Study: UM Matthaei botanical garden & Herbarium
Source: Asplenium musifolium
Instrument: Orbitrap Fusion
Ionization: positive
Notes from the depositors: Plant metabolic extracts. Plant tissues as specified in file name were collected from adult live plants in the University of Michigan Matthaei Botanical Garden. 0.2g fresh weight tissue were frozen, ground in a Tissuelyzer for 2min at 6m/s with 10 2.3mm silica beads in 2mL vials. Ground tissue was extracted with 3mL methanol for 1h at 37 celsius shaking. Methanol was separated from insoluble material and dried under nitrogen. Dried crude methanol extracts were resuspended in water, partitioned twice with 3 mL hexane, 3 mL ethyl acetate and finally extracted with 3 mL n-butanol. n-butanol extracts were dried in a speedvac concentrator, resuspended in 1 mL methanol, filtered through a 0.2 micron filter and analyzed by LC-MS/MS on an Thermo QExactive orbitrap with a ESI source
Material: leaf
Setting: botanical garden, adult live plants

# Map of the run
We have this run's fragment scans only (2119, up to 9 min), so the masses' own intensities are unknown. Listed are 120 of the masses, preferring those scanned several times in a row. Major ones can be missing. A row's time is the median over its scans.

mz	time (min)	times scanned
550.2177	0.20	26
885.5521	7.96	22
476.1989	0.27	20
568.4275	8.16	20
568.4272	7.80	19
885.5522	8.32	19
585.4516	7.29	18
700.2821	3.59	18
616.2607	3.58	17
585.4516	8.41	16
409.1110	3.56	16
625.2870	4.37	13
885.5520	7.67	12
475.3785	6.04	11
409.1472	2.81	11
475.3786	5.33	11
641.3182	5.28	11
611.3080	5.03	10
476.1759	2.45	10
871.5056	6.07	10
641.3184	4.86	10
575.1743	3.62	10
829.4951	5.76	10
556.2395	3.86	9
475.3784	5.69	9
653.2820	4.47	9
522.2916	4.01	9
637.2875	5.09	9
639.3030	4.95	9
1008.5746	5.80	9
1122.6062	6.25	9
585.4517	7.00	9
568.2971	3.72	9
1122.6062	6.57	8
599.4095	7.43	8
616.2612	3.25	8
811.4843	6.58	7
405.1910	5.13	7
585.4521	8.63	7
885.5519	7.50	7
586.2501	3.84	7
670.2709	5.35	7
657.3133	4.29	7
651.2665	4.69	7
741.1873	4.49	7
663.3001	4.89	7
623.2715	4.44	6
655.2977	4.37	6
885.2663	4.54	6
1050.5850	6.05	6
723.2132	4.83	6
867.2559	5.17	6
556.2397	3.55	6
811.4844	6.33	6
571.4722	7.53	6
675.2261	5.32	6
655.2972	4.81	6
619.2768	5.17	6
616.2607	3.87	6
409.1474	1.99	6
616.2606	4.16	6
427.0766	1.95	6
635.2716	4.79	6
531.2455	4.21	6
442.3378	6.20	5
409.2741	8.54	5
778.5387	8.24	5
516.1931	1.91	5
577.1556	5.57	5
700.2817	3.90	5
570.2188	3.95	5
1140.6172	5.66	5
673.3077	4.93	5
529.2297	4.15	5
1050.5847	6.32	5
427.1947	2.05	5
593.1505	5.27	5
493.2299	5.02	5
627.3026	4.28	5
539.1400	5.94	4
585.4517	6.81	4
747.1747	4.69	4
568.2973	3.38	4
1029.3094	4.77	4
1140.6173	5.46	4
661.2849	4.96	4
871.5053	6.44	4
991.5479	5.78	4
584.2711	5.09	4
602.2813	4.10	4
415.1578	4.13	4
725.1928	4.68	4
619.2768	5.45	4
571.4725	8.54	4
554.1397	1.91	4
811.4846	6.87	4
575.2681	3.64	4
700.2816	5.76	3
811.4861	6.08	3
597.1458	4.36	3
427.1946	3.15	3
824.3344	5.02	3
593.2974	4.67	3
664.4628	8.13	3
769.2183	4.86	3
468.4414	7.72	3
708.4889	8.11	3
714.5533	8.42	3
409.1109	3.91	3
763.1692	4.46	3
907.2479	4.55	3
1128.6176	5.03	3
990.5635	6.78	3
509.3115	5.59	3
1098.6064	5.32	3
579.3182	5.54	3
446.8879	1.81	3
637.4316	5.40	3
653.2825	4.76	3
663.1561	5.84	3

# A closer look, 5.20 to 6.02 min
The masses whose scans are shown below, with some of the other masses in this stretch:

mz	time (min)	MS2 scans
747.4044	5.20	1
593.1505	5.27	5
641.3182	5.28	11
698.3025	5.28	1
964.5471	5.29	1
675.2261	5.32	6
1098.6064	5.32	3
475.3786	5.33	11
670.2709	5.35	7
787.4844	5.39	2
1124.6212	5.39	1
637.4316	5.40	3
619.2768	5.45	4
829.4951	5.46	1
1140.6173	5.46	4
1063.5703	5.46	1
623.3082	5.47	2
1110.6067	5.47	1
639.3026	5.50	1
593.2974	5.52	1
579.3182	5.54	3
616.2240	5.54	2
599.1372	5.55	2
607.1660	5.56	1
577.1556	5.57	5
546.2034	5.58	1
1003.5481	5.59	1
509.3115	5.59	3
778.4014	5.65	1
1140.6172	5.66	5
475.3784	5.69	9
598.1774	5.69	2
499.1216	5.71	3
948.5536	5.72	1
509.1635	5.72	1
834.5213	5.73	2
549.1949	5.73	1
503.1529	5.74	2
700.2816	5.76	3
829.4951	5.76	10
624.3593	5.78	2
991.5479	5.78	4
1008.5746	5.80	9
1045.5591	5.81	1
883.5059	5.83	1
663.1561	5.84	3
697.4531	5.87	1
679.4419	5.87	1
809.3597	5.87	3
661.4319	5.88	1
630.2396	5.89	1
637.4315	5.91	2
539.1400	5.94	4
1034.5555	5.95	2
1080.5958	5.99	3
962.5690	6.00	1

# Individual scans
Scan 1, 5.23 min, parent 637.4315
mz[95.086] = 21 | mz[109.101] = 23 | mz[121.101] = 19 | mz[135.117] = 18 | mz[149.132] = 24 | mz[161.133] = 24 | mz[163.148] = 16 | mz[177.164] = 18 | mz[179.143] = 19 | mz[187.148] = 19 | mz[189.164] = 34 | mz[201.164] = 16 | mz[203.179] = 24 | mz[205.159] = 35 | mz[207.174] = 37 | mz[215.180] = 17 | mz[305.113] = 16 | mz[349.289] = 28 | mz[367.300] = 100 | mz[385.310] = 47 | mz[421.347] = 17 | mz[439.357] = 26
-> Ion formula C36H61O9+; adduct and structure open.
Fragment ions:
- 439.357 = C30H47O2+ (loss of C6H14O7)
- 385.310 = C26H41O2+
- 367.300 = C26H39O+
- 349.289 = C26H37+
- 215.180 = C16H23+
- 207.174 = C14H23O+
- 205.159 = C14H21O+
- 203.179 = C15H23+
- 201.164 = C15H21+
- 189.164 = C14H21+
- 187.148 = C14H19+
- 179.143 = C12H19O+
- 177.164 = C13H21+
- 163.148 = C12H19+
- 161.133 = C12H17+
- 149.132 = C11H17+
- 135.117 = C10H15+
- 121.101 = C9H13+
- 109.101 = C8H13+
- 95.086 = C7H11+

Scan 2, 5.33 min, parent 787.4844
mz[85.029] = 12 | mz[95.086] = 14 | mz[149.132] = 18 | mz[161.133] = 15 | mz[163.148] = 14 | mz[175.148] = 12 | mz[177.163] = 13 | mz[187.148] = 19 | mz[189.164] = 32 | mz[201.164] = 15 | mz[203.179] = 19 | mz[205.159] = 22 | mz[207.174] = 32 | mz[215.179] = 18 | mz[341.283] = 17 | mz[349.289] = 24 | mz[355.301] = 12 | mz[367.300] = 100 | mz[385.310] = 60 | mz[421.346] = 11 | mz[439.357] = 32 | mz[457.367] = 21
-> Ion C41H71O14+, likely [M+H]+ of C41H70O14; structure open.
Fragment ions:
- 457.367 = C30H49O3+
- 439.357 = C30H47O2+
- 421.346 = C30H45O+
- 385.310 = C26H41O2+
- 367.300 = C26H39O+
- 355.301 = C25H39O+
- 349.289 = C26H37+
- 215.179 = C16H23+
- 207.174 = C14H23O+
- 205.159 = C14H21O+
- 203.179 = C15H23+
- 201.164 = C15H21+
- 189.164 = C14H21+
- 187.148 = C14H19+
- 177.163 = C13H21+
- 175.148 = C13H19+
- 163.148 = C12H19+
- 161.133 = C12H17+
- 149.132 = C11H17+
- 95.086 = C7H11+
- 85.029 = C4H5O2+

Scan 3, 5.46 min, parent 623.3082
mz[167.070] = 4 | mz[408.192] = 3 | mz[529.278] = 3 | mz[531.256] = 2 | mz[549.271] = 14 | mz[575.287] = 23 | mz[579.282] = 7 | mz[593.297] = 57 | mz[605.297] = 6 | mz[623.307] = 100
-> Ion formula probably C32H47O12+. This scan alone may not settle the call.
Fragment ions:
- 623.307 = C32H47O12+ precursor
- 605.297 = C32H45O11+ (loss of H2O)
- 593.297 = C31H45O11+ (loss of CH2O)
- 579.282 = C30H43O11+ (loss of C2H4O)
- 575.287 = C31H43O10+ (loss of CH4O2)
- 549.271 = C29H41O10+ (loss of C3H6O2)
- 167.070 = C9H11O3+

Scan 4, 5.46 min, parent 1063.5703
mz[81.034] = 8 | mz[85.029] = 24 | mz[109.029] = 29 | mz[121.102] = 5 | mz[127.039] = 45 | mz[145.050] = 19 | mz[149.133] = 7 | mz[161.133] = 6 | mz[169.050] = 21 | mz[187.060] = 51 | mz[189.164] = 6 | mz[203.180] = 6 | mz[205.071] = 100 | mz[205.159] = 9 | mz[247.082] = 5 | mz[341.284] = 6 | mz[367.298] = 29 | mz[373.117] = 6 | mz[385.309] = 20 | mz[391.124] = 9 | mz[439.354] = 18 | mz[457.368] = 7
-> Ion formula probably C52H87O22+.
Fragment ions:
- 457.368 = C30H49O3+
- 391.124 = C16H23O11+
- 385.309 = C26H41O2+
- 341.284 = C24H37O+
- 247.082 = C10H15O7+
- 205.159 = C14H21O+
- 205.071 = C8H13O6+
- 203.180 = C15H23+
- 189.164 = C14H21+
- 187.060 = C8H11O5+
- 169.050 = C8H9O4+
- 161.133 = C12H17+
- 149.133 = C11H17+
- 145.050 = C6H9O4+
- 127.039 = C6H7O3+
- 121.102 = C9H13+
- 109.029 = C6H5O2+
- 85.029 = C4H5O2+
- 81.034 = C5H5O+

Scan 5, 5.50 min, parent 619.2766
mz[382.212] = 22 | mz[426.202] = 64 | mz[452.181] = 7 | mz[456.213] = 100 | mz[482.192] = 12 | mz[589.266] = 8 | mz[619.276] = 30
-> Ion C33H39N4O8+, likely [M+H]+ of C33H38N4O8; structure open. This scan alone may not settle the call.
Fragment ions:
- 619.276 = C33H39N4O8+ precursor
- 589.266 = C32H37N4O7+ (loss of CH2O)
- 482.192 = C25H28N3O7+ (loss of C8H11NO)
- 456.213 = C24H30N3O6+ (loss of C9H9NO2)
- 452.181 = C24H26N3O6+ (loss of C9H13NO2)
- 426.202 = C23H28N3O5+ (loss of C10H11NO3)
- 382.212 = C22H28N3O3+

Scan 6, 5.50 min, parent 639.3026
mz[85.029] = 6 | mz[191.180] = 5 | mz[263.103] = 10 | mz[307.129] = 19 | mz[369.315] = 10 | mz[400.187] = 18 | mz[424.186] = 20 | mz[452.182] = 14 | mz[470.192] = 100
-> Ion formula probably C32H47O13+. This scan alone may not settle the call. Much of the strong signal is not assigned to this ion.

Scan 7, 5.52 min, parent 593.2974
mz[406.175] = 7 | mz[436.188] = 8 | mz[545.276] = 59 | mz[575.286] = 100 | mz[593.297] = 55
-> Ion formula probably C32H41N4O7+.
Fragment ions:
- 593.297 = C32H41N4O7+ precursor
- 575.286 = C32H39N4O6+ (loss of H2O)
- 545.276 = C31H37N4O5+ (loss of CH4O2)
- 436.188 = C24H26N3O5+ (loss of C8H15NO2)

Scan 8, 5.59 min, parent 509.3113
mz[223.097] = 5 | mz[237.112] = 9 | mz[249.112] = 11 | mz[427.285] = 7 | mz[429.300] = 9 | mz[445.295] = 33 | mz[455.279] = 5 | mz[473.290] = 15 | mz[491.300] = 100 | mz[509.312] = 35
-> Ion formula probably C28H45O8+.
Fragment ions:
- 509.312 = C28H45O8+ precursor
- 491.300 = C28H43O7+ (loss of H2O)
- 473.290 = C28H41O6+ (loss of 2 H2O)
- 455.279 = C28H39O5+ (loss of 3 H2O)
- 445.295 = C27H41O5+ (loss of CH2O2 + H2O)
- 429.300 = C27H41O4+ (loss of CH4O4)
- 427.285 = C27H39O4+
- 249.112 = C14H17O4+
- 237.112 = C13H17O4+
- 223.097 = C12H15O4+

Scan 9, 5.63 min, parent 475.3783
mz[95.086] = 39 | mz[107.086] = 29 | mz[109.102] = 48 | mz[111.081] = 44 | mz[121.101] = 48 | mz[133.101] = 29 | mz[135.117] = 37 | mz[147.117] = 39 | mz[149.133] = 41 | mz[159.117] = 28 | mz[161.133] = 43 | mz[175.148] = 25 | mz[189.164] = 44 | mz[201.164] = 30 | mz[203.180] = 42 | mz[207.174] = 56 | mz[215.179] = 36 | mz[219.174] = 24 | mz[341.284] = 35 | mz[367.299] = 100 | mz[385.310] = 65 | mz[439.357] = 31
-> Ion formula C30H51O4+; adduct and structure open.
Fragment ions:
- 439.357 = C30H47O2+ (loss of 2 H2O)
- 385.310 = C26H41O2+ (loss of C4H10O2)
- 341.284 = C24H37O+ (loss of C6H14O3)
- 219.174 = C15H23O+
- 215.179 = C16H23+
- 207.174 = C14H23O+
- 203.180 = C15H23+
- 201.164 = C15H21+
- 189.164 = C14H21+
- 175.148 = C13H19+
- 161.133 = C12H17+
- 159.117 = C12H15+
- 149.133 = C11H17+
- 147.117 = C11H15+
- 135.117 = C10H15+
- 133.101 = C10H13+
- 121.101 = C9H13+
- 111.081 = C7H11O+
- 109.102 = C8H13+
- 107.086 = C8H11+
- 95.086 = C7H11+

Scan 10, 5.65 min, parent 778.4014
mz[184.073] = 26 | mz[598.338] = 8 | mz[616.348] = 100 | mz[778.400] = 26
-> Ion formula probably C37H62NO16+. The selected precursor is its M+2 isotope peak.

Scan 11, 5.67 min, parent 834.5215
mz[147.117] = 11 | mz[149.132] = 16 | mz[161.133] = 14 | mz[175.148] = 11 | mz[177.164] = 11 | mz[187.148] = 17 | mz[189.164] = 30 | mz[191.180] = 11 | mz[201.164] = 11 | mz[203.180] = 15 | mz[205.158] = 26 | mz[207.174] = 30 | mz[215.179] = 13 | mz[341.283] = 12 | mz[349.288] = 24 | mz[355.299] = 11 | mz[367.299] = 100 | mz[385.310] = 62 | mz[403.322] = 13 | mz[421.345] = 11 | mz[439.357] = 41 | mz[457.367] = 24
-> Ion C42H76NO15+, likely [M+NH4]+ of C42H72O15; structure open.
Fragment ions:
- 439.357 = C30H47O2+
- 403.322 = C26H43O3+
- 385.310 = C26H41O2+
- 367.299 = C26H39O+
- 355.299 = C25H39O+
- 215.179 = C16H23+
- 207.174 = C14H23O+
- 205.158 = C14H21O+
- 203.180 = C15H23+
- 201.164 = C15H21+
- 191.180 = C14H23+
- 189.164 = C14H21+
- 187.148 = C14H19+
- 177.164 = C13H21+
- 175.148 = C13H19+
- 161.133 = C12H17+
- 149.132 = C11H17+
- 147.117 = C11H15+

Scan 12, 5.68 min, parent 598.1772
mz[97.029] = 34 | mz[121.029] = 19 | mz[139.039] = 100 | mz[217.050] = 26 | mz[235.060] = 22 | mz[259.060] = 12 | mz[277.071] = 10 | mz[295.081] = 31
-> Ion C26H32NO15+, likely [M+NH4]+ of C26H28O15; structure open.
Fragment ions:
- 295.081 = C14H15O7+
- 277.071 = C14H13O6+
- 259.060 = C14H11O5+
- 235.060 = C12H11O5+
- 217.050 = C12H9O4+
- 139.039 = C7H7O3+
- 121.029 = C7H5O2+
- 97.029 = C5H5O2+

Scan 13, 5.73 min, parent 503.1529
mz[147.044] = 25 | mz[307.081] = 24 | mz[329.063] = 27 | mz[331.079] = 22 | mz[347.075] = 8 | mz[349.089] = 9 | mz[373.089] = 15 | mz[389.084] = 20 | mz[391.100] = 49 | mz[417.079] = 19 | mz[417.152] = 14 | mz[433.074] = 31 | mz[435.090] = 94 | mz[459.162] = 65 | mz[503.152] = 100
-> Ion C23H28NaO11+, likely [M+Na]+ of C23H28O11; structure open.
Fragment ions:
- 503.152 = C23H28NaO11+ precursor
- 459.162 = C22H28NaO9+ (loss of CO2)
- 435.090 = C18H20NaO11+ (loss of C5H8)
- 433.074 = C18H18NaO11+ (loss of C5H10)
- 417.152 = C20H26NaO8+ (loss of C3H2O3)
- 417.079 = C18H18NaO10+ (loss of C5H10O)
- 391.100 = C17H20NaO9+ (loss of C6H8O2)
- 389.084 = C17H18NaO9+ (loss of C6H10O2)
- 373.089 = C17H18NaO8+ (loss of C6H10O3)
- 349.089 = C15H18NaO8+ (loss of C8H10O3)
- 347.075 = C15H16NaO8+ (loss of C8H12O3)
- 331.079 = C15H16NaO7+ (loss of C8H12O4)
- 329.063 = C15H14NaO7+ (loss of C8H14O4)
- 307.081 = C15H15O7+ (loss of C8H13NaO4)
- 147.044 = C9H7O2+

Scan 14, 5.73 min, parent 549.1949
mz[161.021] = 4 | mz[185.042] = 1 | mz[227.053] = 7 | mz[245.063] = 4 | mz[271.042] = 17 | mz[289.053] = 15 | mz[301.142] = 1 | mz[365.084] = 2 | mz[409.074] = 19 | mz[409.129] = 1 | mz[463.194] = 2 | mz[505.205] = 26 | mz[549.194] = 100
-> Ion C25H34NaO12+, likely [M+Na]+ of C25H34O12; structure open.
Fragment ions:
- 549.194 = C25H34NaO12+ precursor
- 505.205 = C24H34NaO10+ (loss of CO2)
- 463.194 = C22H32NaO9+ (loss of C3H2O3)
- 409.129 = C23H21O7+
- 409.074 = C16H18NaO11+ (loss of C9H16O)
- 365.084 = C15H18NaO9+ (loss of C10H16O3)
- 301.142 = C16H22NaO4+
- 289.053 = C9H14NaO9+
- 271.042 = C9H12NaO8+
- 245.063 = C8H14NaO7+
- 227.053 = C8H12NaO6+
- 185.042 = C6H10NaO5+
- 161.021 = C7H6NaO3+

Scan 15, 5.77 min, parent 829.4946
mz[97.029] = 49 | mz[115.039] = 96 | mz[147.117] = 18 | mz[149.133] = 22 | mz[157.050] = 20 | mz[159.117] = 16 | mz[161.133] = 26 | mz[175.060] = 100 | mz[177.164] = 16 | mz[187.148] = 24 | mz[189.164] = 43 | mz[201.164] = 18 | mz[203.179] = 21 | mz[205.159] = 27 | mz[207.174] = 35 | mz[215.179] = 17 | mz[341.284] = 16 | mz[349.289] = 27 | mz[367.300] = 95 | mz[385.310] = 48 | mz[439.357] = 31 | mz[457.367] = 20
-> Ion C43H73O15+, likely [M+H]+ of C43H72O15; structure open.
Fragment ions:
- 457.367 = C30H49O3+
- 439.357 = C30H47O2+
- 385.310 = C26H41O2+
- 367.300 = C26H39O+
- 349.289 = C26H37+
- 341.284 = C24H37O+
- 215.179 = C16H23+
- 207.174 = C14H23O+
- 205.159 = C14H21O+
- 203.179 = C15H23+
- 201.164 = C15H21+
- 189.164 = C14H21+
- 187.148 = C14H19+
- 177.164 = C13H21+
- 175.060 = C7H11O5+
- 161.133 = C12H17+
- 159.117 = C12H15+
- 157.050 = C7H9O4+
- 149.133 = C11H17+
- 147.117 = C11H15+
- 115.039 = C5H7O3+
- 97.029 = C5H5O2+

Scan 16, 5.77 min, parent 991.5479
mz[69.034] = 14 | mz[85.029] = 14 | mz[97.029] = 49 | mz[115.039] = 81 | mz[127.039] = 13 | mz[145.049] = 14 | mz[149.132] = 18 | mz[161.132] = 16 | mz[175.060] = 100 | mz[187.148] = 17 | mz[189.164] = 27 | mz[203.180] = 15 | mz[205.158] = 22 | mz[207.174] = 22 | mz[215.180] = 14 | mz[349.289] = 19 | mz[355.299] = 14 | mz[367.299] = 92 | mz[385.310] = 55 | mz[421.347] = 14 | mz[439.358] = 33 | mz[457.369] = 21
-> Ion formula C49H83O20+; adduct and structure open.
Fragment ions:
- 457.369 = C30H49O3+
- 439.358 = C30H47O2+
- 421.347 = C30H45O+
- 385.310 = C26H41O2+
- 367.299 = C26H39O+
- 355.299 = C25H39O+
- 349.289 = C26H37+
- 215.180 = C16H23+
- 207.174 = C14H23O+
- 205.158 = C14H21O+
- 203.180 = C15H23+
- 189.164 = C14H21+
- 187.148 = C14H19+
- 175.060 = C7H11O5+
- 161.132 = C12H17+
- 149.132 = C11H17+
- 145.049 = C6H9O4+
- 127.039 = C6H7O3+
- 115.039 = C5H7O3+
- 97.029 = C5H5O2+
- 85.029 = C4H5O2+
- 69.034 = C4H5O+

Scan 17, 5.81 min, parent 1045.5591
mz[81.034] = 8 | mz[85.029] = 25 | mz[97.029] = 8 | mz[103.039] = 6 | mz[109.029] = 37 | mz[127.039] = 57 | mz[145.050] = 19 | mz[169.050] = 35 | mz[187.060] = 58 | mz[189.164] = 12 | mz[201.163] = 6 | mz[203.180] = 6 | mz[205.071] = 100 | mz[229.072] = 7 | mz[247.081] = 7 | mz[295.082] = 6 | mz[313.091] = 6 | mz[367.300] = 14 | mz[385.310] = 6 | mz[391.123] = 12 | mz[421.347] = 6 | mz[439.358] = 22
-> Ion formula C52H85O21+; adduct and structure open.
Fragment ions:
- 439.358 = C30H47O2+
- 421.347 = C30H45O+
- 391.123 = C16H23O11+
- 385.310 = C26H41O2+
- 367.300 = C26H39O+
- 313.091 = C14H17O8+
- 295.082 = C14H15O7+
- 247.081 = C10H15O7+
- 229.072 = C10H13O6+
- 205.071 = C8H13O6+
- 203.180 = C15H23+
- 201.163 = C15H21+
- 189.164 = C14H21+
- 187.060 = C8H11O5+
- 169.050 = C8H9O4+
- 145.050 = C6H9O4+
- 127.039 = C6H7O3+
- 109.029 = C6H5O2+
- 103.039 = C4H7O3+
- 97.029 = C5H5O2+
- 85.029 = C4H5O2+
- 81.034 = C5H5O+

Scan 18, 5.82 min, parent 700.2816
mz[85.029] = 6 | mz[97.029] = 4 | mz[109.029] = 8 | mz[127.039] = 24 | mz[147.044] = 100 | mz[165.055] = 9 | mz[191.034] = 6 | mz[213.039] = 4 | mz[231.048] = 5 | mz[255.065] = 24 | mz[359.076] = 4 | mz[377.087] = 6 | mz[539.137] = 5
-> Ion C32H46NO16+, likely [M+NH4]+ of C32H42O16; structure open.
Fragment ions:
- 377.087 = C18H17O9+
- 359.076 = C18H15O8+
- 255.065 = C15H11O4+
- 213.039 = C9H9O6+
- 191.034 = C10H7O4+
- 165.055 = C9H9O3+
- 147.044 = C9H7O2+
- 127.039 = C6H7O3+
- 109.029 = C6H5O2+
- 97.029 = C5H5O2+
- 85.029 = C4H5O2+

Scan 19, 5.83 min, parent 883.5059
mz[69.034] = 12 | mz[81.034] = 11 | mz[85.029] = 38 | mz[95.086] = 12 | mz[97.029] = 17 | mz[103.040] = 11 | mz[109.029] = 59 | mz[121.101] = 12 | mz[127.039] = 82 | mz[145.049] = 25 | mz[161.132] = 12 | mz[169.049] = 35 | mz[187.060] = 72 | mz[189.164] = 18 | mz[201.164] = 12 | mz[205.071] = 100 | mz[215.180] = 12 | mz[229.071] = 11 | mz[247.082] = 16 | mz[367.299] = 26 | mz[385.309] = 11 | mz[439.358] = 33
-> Ion C46H75O16+, likely [M+H]+ of C46H74O16; structure open.
Fragment ions:
- 439.358 = C30H47O2+
- 247.082 = C10H15O7+
- 229.071 = C10H13O6+
- 215.180 = C16H23+
- 205.071 = C8H13O6+
- 201.164 = C15H21+
- 189.164 = C14H21+
- 187.060 = C8H11O5+
- 169.049 = C8H9O4+
- 161.132 = C12H17+
- 145.049 = C6H9O4+
- 127.039 = C6H7O3+
- 121.101 = C9H13+
- 109.029 = C6H5O2+
- 103.040 = C4H7O3+
- 97.029 = C5H5O2+
- 95.086 = C7H11+
- 85.029 = C4H5O2+
- 81.034 = C5H5O+
- 69.034 = C4H5O+

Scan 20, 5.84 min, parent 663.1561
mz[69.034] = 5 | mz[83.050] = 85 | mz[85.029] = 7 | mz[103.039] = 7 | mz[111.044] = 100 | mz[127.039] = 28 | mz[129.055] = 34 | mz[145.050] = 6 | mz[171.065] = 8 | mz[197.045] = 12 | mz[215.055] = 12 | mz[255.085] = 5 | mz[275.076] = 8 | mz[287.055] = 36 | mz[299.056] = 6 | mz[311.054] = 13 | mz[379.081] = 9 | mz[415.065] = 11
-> Ion C30H31O17+, likely [M+H]+ of C30H30O17; structure open.
Fragment ions:
- 379.081 = C21H15O7+
- 311.054 = C17H11O6+
- 287.055 = C15H11O6+
- 275.076 = C11H15O8+
- 215.055 = C9H11O6+
- 197.045 = C9H9O5+
- 171.065 = C8H11O4+
- 145.050 = C6H9O4+
- 129.055 = C6H9O3+
- 127.039 = C6H7O3+
- 111.044 = C6H7O2+
- 103.039 = C4H7O3+
- 85.029 = C4H5O2+
- 83.050 = C5H7O+
- 69.034 = C4H5O+

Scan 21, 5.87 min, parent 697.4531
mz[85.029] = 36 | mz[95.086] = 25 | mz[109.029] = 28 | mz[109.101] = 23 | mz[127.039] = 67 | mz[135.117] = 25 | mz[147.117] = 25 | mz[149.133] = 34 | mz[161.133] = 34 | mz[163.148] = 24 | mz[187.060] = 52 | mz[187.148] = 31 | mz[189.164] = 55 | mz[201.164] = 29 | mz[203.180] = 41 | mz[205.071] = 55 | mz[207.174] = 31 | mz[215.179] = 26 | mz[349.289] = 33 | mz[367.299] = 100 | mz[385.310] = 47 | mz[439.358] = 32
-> Ion C38H65O11+, likely [M+H]+ of C38H64O11; structure open.
Fragment ions:
- 439.358 = C30H47O2+
- 385.310 = C26H41O2+
- 367.299 = C26H39O+
- 349.289 = C26H37+
- 215.179 = C16H23+
- 207.174 = C14H23O+
- 205.071 = C8H13O6+
- 203.180 = C15H23+
- 201.164 = C15H21+
- 189.164 = C14H21+
- 187.148 = C14H19+
- 187.060 = C8H11O5+
- 163.148 = C12H19+
- 161.133 = C12H17+
- 149.133 = C11H17+
- 147.117 = C11H15+
- 135.117 = C10H15+
- 127.039 = C6H7O3+
- 109.101 = C8H13+
- 109.029 = C6H5O2+
- 95.086 = C7H11+
- 85.029 = C4H5O2+
Candidates for C38H64O11 [M+H]+, with the chance of each:
- CC(=O)OCC1OC(OC2CC3C(C)(C)C(O)CCC3(C)C3CCC45CC4(CCC5C(C)CC(O)C(O)C(C)(C)O)C23C)C(O)C(O)C1O 0.29
- CC(=O)OCC1OC(OC2C(O)C(O)C3(C)C(CCC4(C)C3CCC3C(C(C)(O)CC=CC(C)(C)O)CCC34C)C2(C)C)C(O)C(O)C1O 0.06
- none of these 0.65

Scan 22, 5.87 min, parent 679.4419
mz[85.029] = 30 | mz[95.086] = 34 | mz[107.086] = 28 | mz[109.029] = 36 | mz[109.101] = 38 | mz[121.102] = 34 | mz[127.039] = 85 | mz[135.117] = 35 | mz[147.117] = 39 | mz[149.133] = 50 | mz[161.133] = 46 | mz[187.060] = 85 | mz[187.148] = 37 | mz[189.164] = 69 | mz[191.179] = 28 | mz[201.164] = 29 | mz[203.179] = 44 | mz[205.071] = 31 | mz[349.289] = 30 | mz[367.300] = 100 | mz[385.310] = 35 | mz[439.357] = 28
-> Appears at about the same time as scan 21, and the two masses fit one molecule, C38H64O11, as [M+H]+ there and [M+H-H2O]+ here. So this ion is probably C38H63O10+.
Fragment ions:
- 439.357 = C30H47O2+
- 385.310 = C26H41O2+
- 367.300 = C26H39O+
- 349.289 = C26H37+
- 205.071 = C8H13O6+
- 203.179 = C15H23+
- 201.164 = C15H21+
- 191.179 = C14H23+
- 189.164 = C14H21+
- 187.148 = C14H19+
- 187.060 = C8H11O5+
- 161.133 = C12H17+
- 149.133 = C11H17+
- 147.117 = C11H15+
- 135.117 = C10H15+
- 127.039 = C6H7O3+
- 121.102 = C9H13+
- 109.101 = C8H13+
- 109.029 = C6H5O2+
- 107.086 = C8H11+
- 95.086 = C7H11+
- 85.029 = C4H5O2+

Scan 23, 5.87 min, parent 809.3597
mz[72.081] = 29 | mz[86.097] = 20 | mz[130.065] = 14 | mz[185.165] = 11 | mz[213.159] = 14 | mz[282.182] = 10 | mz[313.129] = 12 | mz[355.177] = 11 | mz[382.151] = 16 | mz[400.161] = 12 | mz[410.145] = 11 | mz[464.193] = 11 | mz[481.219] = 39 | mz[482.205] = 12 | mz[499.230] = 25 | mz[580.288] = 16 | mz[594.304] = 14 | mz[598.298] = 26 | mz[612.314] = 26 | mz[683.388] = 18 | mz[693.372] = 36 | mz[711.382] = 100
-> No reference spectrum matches. Formula: undetermined. Mass differences fit H3PO4 to 711.382. By mass alone: 130.065 C9H8N+, 86.097 C5H12N+.

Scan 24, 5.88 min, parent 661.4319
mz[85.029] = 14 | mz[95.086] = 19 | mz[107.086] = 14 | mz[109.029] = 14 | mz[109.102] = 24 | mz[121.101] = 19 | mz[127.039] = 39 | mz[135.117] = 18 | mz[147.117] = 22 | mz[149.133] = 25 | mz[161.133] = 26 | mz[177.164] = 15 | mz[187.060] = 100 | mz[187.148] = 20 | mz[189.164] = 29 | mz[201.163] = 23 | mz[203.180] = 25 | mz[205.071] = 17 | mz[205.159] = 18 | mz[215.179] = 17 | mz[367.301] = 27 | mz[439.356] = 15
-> Elutes with scan 21, and the two masses fit one molecule, C38H64O11, as [M+H]+ there and [M+H-2H2O]+ here. So this ion is probably C38H61O9+.
Fragment ions:
- 215.179 = C16H23+
- 205.159 = C14H21O+
- 205.071 = C8H13O6+
- 203.180 = C15H23+
- 201.163 = C15H21+
- 189.164 = C14H21+
- 187.148 = C14H19+
- 187.060 = C8H11O5+
- 177.164 = C13H21+
- 161.133 = C12H17+
- 149.133 = C11H17+
- 147.117 = C11H15+
- 135.117 = C10H15+
- 127.039 = C6H7O3+
- 121.101 = C9H13+
- 109.102 = C8H13+
- 109.029 = C6H5O2+
- 107.086 = C8H11+
- 95.086 = C7H11+
- 85.029 = C4H5O2+

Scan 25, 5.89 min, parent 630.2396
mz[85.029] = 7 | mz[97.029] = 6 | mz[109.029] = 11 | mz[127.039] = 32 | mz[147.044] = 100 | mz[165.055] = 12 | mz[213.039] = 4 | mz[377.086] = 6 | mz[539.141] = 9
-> Ion C28H40NO15+, likely [M+NH4]+ of C28H36O15; structure open.
Fragment ions:
- 377.086 = C18H17O9+
- 213.039 = C9H9O6+
- 165.055 = C9H9O3+
- 147.044 = C9H7O2+
- 127.039 = C6H7O3+
- 109.029 = C6H5O2+
- 97.029 = C5H5O2+
- 85.029 = C4H5O2+

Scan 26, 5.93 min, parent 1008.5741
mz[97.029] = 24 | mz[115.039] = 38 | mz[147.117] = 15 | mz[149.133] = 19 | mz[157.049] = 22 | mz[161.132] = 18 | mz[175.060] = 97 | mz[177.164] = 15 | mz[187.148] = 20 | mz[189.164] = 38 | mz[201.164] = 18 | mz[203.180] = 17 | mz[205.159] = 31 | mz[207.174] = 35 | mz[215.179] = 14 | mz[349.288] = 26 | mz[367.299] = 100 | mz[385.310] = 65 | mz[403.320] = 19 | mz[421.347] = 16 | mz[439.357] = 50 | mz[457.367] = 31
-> Ion C49H86NO20+, likely [M+NH4]+ of C49H82O20; structure open.
Fragment ions:
- 457.367 = C30H49O3+
- 439.357 = C30H47O2+
- 421.347 = C30H45O+
- 403.320 = C26H43O3+
- 385.310 = C26H41O2+
- 367.299 = C26H39O+
- 349.288 = C26H37+
- 215.179 = C16H23+
- 207.174 = C14H23O+
- 205.159 = C14H21O+
- 203.180 = C15H23+
- 201.164 = C15H21+
- 189.164 = C14H21+
- 187.148 = C14H19+
- 177.164 = C13H21+
- 175.060 = C7H11O5+
- 161.132 = C12H17+
- 157.049 = C7H9O4+
- 149.133 = C11H17+
- 147.117 = C11H15+
- 115.039 = C5H7O3+
- 97.029 = C5H5O2+

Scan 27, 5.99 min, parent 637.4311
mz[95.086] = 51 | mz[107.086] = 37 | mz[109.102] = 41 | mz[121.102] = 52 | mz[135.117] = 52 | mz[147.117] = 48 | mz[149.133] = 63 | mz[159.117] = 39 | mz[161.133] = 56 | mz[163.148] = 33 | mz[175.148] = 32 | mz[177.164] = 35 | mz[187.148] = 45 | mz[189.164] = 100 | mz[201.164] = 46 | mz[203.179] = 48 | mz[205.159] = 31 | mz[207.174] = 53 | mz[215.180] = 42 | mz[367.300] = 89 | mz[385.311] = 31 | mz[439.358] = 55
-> Ion formula C36H61O9+; adduct and structure open. Class: Prenol lipids.
Fragment ions:
- 439.358 = C30H47O2+ (loss of C6H14O7)
- 385.311 = C26H41O2+
- 367.300 = C26H39O+
- 215.180 = C16H23+
- 207.174 = C14H23O+
- 205.159 = C14H21O+
- 203.179 = C15H23+
- 201.164 = C15H21+
- 189.164 = C14H21+
- 187.148 = C14H19+
- 177.164 = C13H21+
- 175.148 = C13H19+
- 163.148 = C12H19+
- 161.133 = C12H17+
- 159.117 = C12H15+
- 149.133 = C11H17+
- 147.117 = C11H15+
- 135.117 = C10H15+
- 121.102 = C9H13+
- 109.102 = C8H13+
- 107.086 = C8H11+
- 95.086 = C7H11+

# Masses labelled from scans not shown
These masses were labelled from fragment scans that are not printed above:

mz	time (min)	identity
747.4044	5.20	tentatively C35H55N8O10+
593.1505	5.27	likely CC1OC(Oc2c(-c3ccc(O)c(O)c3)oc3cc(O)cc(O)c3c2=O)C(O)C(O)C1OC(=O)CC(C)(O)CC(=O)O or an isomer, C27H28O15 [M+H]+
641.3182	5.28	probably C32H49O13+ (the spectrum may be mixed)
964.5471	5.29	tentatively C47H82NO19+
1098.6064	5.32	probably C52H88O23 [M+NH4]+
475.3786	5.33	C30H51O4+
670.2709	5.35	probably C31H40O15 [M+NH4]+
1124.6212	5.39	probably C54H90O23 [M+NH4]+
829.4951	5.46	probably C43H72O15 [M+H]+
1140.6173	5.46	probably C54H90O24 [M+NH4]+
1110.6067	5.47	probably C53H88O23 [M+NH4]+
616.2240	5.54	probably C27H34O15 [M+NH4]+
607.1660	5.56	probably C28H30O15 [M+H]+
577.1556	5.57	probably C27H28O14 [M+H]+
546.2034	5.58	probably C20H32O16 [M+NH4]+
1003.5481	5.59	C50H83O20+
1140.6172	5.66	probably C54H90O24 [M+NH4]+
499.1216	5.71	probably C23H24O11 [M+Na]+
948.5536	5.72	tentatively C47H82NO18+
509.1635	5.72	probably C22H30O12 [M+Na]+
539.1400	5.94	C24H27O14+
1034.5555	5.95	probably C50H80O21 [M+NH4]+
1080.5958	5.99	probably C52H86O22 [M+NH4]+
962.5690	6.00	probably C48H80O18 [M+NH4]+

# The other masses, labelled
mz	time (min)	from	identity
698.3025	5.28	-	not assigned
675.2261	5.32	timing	probably [M+Na]+ of the molecule that gives 670.2709 (C31H40O15)
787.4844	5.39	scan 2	probably C41H70O14 [M+H]+
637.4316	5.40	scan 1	C36H61O9+
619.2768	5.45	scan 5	probably C33H38N4O8 [M+H]+
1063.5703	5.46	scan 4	tentatively C52H87O22+
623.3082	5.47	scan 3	tentatively C32H47O12+
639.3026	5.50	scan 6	tentatively C32H47O13+ (the spectrum may be mixed)
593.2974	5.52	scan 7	tentatively C32H41N4O7+
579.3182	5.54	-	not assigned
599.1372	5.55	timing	probably [M+Na]+ of the molecule that gives 577.1556 (C27H28O14)
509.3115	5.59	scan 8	tentatively C28H45O8+
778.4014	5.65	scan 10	perhaps an isotope peak of C37H62NO16+
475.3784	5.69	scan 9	C30H51O4+
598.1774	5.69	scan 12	probably C26H28O15 [M+NH4]+
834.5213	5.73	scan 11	probably C42H72O15 [M+NH4]+
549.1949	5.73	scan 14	probably C25H34O12 [M+Na]+
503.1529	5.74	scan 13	probably C23H28O11 [M+Na]+
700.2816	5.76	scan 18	probably C32H42O16 [M+NH4]+
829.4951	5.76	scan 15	probably C43H72O15 [M+H]+
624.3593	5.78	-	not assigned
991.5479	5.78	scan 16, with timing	probably [M+H]+ of the molecule that gives 1008.5746 (C49H82O20)
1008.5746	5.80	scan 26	probably C49H82O20 [M+NH4]+
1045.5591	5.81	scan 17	C52H85O21+
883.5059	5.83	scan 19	probably C46H74O16 [M+H]+
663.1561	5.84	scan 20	probably C30H30O17 [M+H]+
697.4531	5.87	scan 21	probably C38H64O11 [M+H]+
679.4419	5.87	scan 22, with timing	probably [M+H-H2O]+ of the molecule that gives 697.4531 (C38H64O11)
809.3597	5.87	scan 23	not assigned
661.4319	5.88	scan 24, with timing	probably [M+H-2H2O]+ of the molecule that gives 697.4531 (C38H64O11)
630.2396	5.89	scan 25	probably C28H36O15 [M+NH4]+
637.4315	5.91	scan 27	C36H61O9+

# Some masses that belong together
- At 5.35 min, 2 masses probably come from one molecule, C31H40O15: 670.2709 [M+NH4]+ and 675.2261 [M+Na]+.
- At 5.57 min, 2 masses probably come from one molecule, C27H28O14: 577.1556 [M+H]+ and 599.1372 [M+Na]+.
- At 5.80 min, 2 masses probably come from one molecule, C49H82O20: 1008.5746 [M+NH4]+ and 991.5479 [M+H]+.
- At 5.87 min, 3 masses probably come from one molecule, C38H64O11: 697.4531 [M+H]+, 679.4419 [M+H-H2O]+ and 661.4319 [M+H-2H2O]+.